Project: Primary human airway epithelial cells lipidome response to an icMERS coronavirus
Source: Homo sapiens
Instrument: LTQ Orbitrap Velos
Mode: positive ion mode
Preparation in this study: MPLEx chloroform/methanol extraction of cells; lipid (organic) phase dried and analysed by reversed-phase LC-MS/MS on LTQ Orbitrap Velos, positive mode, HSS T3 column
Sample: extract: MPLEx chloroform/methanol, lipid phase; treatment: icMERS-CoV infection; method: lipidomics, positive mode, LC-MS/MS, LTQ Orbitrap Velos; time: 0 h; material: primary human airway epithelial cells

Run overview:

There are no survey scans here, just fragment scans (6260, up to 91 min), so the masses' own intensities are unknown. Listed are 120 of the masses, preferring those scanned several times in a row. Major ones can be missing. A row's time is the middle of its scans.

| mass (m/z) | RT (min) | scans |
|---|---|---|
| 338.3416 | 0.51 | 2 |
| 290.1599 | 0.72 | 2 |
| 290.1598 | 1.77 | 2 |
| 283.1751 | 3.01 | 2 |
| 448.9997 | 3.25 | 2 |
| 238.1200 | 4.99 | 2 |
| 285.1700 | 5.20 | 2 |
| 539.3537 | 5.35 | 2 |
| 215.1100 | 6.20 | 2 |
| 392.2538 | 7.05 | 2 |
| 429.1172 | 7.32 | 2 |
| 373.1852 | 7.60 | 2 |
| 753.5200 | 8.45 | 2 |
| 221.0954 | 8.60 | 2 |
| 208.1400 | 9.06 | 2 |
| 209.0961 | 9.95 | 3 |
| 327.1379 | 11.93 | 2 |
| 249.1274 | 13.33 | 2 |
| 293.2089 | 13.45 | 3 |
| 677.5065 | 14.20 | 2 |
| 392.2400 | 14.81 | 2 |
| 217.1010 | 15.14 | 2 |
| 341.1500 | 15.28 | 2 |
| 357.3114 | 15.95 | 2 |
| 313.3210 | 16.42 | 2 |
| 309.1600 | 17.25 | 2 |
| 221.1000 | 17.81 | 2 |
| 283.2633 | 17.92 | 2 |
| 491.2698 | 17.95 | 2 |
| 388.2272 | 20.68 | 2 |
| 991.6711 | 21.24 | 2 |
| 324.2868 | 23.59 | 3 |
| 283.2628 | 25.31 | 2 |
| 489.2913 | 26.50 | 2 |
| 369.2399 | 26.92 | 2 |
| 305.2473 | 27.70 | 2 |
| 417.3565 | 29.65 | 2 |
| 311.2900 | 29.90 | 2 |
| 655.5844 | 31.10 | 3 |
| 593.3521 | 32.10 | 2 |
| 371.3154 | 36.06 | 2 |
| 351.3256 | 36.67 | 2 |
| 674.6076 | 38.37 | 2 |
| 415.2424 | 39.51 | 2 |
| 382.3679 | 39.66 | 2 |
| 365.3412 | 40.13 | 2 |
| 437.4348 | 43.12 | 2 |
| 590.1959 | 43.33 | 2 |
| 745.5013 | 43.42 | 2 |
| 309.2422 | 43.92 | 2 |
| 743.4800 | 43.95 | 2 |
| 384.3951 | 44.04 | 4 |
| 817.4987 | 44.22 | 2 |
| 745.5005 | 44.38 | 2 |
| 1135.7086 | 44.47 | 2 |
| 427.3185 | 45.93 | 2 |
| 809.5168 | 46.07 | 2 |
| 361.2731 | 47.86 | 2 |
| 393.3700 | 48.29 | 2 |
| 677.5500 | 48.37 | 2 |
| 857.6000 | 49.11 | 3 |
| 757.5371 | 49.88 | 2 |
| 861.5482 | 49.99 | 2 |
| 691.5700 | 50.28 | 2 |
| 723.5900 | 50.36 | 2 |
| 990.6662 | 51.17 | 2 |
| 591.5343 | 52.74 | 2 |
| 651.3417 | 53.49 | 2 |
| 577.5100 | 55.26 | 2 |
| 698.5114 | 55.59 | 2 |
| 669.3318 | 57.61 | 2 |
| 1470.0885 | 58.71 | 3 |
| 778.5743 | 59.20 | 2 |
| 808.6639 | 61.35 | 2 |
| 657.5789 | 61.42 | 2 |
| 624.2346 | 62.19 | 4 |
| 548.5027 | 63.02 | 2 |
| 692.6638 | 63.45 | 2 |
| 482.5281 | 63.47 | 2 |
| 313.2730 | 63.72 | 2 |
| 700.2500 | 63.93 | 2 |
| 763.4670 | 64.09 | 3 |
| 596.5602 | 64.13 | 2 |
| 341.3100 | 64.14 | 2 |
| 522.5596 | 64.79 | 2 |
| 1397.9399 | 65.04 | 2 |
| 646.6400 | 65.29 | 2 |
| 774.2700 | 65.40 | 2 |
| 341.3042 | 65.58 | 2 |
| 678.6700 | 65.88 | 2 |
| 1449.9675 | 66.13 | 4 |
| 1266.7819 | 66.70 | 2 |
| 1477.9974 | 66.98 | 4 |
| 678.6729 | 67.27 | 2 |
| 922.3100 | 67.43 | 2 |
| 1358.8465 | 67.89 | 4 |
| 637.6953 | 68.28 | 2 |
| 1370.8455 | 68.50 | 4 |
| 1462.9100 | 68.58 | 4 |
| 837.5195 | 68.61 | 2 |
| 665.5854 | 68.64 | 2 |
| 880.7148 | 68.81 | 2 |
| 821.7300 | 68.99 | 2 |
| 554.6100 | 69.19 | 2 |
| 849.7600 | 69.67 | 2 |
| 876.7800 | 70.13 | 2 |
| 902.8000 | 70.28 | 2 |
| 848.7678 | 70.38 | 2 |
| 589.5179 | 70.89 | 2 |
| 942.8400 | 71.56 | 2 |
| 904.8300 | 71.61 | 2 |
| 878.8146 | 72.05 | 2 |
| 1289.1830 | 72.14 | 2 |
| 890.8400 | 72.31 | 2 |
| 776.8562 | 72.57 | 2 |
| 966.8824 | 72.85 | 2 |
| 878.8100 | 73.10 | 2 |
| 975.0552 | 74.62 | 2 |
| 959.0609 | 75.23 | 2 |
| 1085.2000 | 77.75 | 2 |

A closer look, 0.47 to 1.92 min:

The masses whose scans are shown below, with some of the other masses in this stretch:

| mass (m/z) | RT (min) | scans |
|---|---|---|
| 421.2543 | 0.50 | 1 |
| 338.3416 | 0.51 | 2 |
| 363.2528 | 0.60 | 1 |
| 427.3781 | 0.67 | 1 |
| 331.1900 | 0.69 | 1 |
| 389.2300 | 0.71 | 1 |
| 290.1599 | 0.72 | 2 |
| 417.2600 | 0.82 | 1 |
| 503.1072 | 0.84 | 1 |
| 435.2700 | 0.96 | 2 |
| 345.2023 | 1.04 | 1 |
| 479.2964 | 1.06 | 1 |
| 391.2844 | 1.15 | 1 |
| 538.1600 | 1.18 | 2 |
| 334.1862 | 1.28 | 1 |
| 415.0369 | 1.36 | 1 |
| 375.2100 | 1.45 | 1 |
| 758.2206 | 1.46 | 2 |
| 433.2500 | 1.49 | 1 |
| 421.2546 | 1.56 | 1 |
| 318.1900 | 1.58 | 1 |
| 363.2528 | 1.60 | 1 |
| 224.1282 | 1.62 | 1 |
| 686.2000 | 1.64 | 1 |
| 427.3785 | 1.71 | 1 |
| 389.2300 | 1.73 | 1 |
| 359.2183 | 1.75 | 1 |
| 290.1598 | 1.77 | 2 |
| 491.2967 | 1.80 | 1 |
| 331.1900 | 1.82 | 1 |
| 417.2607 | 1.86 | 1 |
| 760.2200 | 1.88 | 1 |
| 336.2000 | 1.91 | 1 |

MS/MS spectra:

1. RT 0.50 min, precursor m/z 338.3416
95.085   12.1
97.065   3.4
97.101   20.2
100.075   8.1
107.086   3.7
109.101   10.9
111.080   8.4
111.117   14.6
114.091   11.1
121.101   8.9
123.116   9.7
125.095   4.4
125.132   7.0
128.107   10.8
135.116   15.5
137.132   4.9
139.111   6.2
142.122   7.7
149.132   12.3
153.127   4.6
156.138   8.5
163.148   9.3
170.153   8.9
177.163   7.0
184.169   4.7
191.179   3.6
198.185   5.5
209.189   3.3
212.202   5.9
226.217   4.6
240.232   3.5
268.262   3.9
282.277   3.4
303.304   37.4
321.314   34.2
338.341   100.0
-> C22H44NO+; most likely C22H43NO as [M+H]+. No structure assigned. Likely class: Fatty Acyls.
Assigned peaks: 95.085: C7H11+ | 97.065: C6H9O+ | 97.101: C7H13+ | 100.075: C5H10NO+ | 107.086: C8H11+ | 109.101: C8H13+ | 111.080: C7H11O+ | 111.117: C8H15+ | 114.091: C6H12NO+ | 121.101: C9H13+ | 123.116: C9H15+ | 125.095: C8H13O+ | 125.132: C9H17+ | 128.107: C7H14NO+ | 135.116: C10H15+ | 137.132: C10H17+ | 139.111: C9H15O+ | 142.122: C8H16NO+ | 149.132: C11H17+ | 153.127: C10H17O+ | 156.138: C9H18NO+ | 163.148: C12H19+ | 170.153: C10H20NO+ | 177.163: C13H21+ | 184.169: C11H22NO+ | 198.185: C12H24NO+ | 209.189: C14H25O+ | 212.202: C13H26NO+ | 226.217: C14H28NO+ | 240.232: C15H30NO+ | 268.262: C17H34NO+ | 282.277: C18H36NO+ | 303.304: C22H39+ | 321.314: C22H41O+ | 338.341: C22H44NO+ precursor

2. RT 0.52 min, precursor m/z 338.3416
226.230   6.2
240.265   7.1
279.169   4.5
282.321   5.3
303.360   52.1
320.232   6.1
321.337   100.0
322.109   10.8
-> Best ion formula, uncertain: C22H44NO+.

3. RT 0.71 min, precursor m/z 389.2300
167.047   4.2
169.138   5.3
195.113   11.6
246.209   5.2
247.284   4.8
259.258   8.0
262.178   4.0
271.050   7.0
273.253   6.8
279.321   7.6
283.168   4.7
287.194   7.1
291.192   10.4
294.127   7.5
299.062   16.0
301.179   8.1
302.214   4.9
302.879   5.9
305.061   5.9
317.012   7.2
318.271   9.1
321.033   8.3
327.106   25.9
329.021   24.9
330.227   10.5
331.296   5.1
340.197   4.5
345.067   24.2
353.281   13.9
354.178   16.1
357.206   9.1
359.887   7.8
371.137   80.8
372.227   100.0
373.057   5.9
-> [M+Na]+ of C21H34O5; a weak lead is Prostaglandin E2 methyl ester, CCCCCC(O)C=CC1C(O)CC(=O)C1CC=CCCCC(=O)OC or something close to it. Much of the strong signal is not assigned to this ion.

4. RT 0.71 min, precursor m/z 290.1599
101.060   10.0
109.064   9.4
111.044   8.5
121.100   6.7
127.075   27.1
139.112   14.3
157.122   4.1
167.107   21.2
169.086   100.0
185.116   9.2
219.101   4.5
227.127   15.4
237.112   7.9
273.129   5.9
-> C13H24NO6+; most likely C13H20O6 as [M+NH4]+. No structure assigned.
Ranked candidates for C13H20O6 [M+NH4]+: 6,8-dioxotridecanedioic acid, O=C(O)CCCCC(=O)CC(=O)CCCCC(=O)O 0.05 | CCC1CC(=O)OC(C)CC(=O)OC(C)CC(=O)O1 0.03 | CC(C)(CC(=O)CC(=O)CC(C)(C)C(=O)O)C(=O)O (in silico) 0.03 | something else 0.89
Assigned peaks: 101.060: C5H9O2+ | 109.064: C7H9O+ | 111.044: C6H7O2+ | 121.100: C9H13+ | 127.075: C7H11O2+ | 139.112: C9H15O+ | 157.122: C9H17O2+ | 167.107: C10H15O2+ | 169.086: C9H13O3+ | 185.116: C10H17O3+ | 219.101: C13H15O3+ | 227.127: C12H19O4+ | 237.112: C13H17O4+

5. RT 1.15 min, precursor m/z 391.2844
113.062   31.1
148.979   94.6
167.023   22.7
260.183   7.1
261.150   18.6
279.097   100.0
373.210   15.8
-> Best ion formula, uncertain: C24H39O4+. Much of the strong signal is not assigned to this ion.

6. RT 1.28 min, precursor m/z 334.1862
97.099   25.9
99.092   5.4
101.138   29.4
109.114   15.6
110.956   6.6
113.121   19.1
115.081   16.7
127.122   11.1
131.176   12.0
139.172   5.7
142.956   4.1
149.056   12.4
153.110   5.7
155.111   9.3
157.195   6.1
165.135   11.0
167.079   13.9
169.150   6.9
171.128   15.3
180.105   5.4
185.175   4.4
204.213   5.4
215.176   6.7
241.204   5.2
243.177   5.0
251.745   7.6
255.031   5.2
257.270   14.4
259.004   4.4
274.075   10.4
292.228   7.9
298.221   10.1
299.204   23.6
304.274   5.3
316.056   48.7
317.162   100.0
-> Small ions: 127.122 C7H15N2+, 99.092 C5H11N2+.

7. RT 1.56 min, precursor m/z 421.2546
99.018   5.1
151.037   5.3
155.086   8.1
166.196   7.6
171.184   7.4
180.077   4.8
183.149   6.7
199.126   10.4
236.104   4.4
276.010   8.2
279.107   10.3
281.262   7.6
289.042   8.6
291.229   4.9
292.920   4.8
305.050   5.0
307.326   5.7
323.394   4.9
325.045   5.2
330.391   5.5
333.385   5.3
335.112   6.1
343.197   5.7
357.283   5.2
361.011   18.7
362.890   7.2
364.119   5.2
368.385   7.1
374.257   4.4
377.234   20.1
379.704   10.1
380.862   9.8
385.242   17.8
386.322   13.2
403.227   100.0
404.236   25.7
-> Small ions: 171.184 C10H23N2+, 155.086 C12H11+.

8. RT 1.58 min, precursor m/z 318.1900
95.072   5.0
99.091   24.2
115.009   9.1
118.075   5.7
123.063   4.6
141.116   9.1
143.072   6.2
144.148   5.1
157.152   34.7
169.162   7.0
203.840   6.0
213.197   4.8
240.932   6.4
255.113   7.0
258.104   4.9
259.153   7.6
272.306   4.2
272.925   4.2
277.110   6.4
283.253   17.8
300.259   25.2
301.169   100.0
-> Best ion formula, uncertain: C15H28NO6+. This scan alone may not settle the call. Much of the strong signal is not assigned to this ion.

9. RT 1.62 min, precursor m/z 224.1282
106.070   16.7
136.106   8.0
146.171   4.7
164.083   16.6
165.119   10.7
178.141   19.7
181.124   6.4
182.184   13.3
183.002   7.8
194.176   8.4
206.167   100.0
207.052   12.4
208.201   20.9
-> Best ion formula, uncertain: C12H18NO3+. This scan alone may not settle the call. Much of the strong signal is not assigned to this ion.

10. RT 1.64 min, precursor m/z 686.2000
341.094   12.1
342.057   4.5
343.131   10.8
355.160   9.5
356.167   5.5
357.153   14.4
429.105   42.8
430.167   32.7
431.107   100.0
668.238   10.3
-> Likely siloxane background ion. This scan alone may not settle the call.

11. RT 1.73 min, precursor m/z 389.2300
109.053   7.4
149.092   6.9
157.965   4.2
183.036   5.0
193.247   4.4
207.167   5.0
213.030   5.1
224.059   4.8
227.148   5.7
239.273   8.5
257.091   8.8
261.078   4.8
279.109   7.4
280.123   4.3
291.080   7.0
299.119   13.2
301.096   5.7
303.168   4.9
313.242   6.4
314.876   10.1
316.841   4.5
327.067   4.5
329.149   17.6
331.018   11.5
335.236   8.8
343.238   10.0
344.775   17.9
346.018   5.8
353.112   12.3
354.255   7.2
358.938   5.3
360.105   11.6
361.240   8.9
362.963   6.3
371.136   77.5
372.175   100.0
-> Best ion formula, uncertain: C21H34NaO5+. This scan alone may not settle the call. Much of the strong signal is not assigned to this ion.

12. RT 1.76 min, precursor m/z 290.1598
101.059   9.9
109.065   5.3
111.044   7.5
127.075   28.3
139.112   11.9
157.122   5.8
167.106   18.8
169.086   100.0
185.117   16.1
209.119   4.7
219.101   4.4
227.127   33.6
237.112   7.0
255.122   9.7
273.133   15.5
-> The ion is C13H24NO6+.
Assigned peaks: 101.059: C5H9O2+ | 109.065: C7H9O+ | 111.044: C6H7O2+ | 127.075: C7H11O2+ | 139.112: C9H15O+ | 157.122: C9H17O2+ | 167.106: C10H15O2+ | 169.086: C9H13O3+ | 185.117: C10H17O3+ | 219.101: C13H15O3+ | 227.127: C12H19O4+ | 237.112: C13H17O4+ | 255.122: C13H19O5+ | 273.133: C13H21O6+

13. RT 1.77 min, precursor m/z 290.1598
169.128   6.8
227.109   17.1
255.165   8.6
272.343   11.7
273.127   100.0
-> The ion is C13H24NO6+. This scan alone may not settle the call. Much of the strong signal is not assigned to this ion.

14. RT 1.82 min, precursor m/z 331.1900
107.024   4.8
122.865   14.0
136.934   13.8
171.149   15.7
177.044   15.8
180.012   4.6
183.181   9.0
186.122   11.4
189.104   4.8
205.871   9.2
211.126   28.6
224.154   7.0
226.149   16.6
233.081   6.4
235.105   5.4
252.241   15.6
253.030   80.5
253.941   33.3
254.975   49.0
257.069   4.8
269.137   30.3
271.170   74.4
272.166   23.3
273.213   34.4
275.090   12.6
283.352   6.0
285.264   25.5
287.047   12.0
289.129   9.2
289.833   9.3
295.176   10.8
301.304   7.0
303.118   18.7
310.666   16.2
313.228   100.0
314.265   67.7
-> Best ion formula, uncertain: C20H27O4+. Much of the strong signal is not assigned to this ion.

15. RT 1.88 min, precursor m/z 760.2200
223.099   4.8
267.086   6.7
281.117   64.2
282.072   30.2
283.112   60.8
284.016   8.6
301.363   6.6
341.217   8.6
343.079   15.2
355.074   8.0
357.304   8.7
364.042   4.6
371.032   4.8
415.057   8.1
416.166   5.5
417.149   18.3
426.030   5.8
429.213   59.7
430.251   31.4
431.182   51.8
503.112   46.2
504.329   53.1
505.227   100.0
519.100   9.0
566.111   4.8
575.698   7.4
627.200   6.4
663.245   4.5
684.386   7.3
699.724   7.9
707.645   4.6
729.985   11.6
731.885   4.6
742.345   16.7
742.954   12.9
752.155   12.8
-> Likely siloxane background ion. This scan alone may not settle the call.

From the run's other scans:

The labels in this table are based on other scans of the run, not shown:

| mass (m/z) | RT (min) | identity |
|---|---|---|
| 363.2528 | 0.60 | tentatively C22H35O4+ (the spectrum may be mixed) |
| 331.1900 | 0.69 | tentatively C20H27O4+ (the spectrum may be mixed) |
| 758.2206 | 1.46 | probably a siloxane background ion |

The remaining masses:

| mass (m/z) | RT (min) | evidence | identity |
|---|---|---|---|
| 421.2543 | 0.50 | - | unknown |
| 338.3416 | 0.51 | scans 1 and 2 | probably C22H43NO [M+H]+ |
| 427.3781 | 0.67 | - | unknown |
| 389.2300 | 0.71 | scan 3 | tentatively Prostaglandin E2 methyl ester or an isomer, C21H34O5 [M+Na]+ (the spectrum may be mixed) |
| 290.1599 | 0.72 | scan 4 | probably C13H20O6 [M+NH4]+ |
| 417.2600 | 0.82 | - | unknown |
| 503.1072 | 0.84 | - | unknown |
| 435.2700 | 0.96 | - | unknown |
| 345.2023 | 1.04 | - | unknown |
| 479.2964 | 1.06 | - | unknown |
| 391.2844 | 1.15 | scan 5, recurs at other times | tentatively C24H39O4+ (the spectrum may be mixed) (perhaps background, or a peak's tail) |
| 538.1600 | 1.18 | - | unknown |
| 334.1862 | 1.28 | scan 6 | unknown |
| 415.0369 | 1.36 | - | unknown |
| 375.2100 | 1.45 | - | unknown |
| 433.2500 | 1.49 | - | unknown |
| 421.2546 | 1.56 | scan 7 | unknown |
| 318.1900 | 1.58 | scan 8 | tentatively C15H28NO6+ (the spectrum may be mixed) |
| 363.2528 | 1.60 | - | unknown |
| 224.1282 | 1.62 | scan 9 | tentatively C12H18NO3+ (the spectrum may be mixed) |
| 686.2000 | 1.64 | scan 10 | probably a siloxane background ion |
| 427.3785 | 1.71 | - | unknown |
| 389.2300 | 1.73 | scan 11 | tentatively C21H34NaO5+ (the spectrum may be mixed) |
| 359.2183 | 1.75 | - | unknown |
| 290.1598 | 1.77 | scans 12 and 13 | C13H24NO6+ |
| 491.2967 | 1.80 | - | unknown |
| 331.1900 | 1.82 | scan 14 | tentatively C20H27O4+ (the spectrum may be mixed) |
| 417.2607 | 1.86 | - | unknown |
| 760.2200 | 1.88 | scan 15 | probably a siloxane background ion |
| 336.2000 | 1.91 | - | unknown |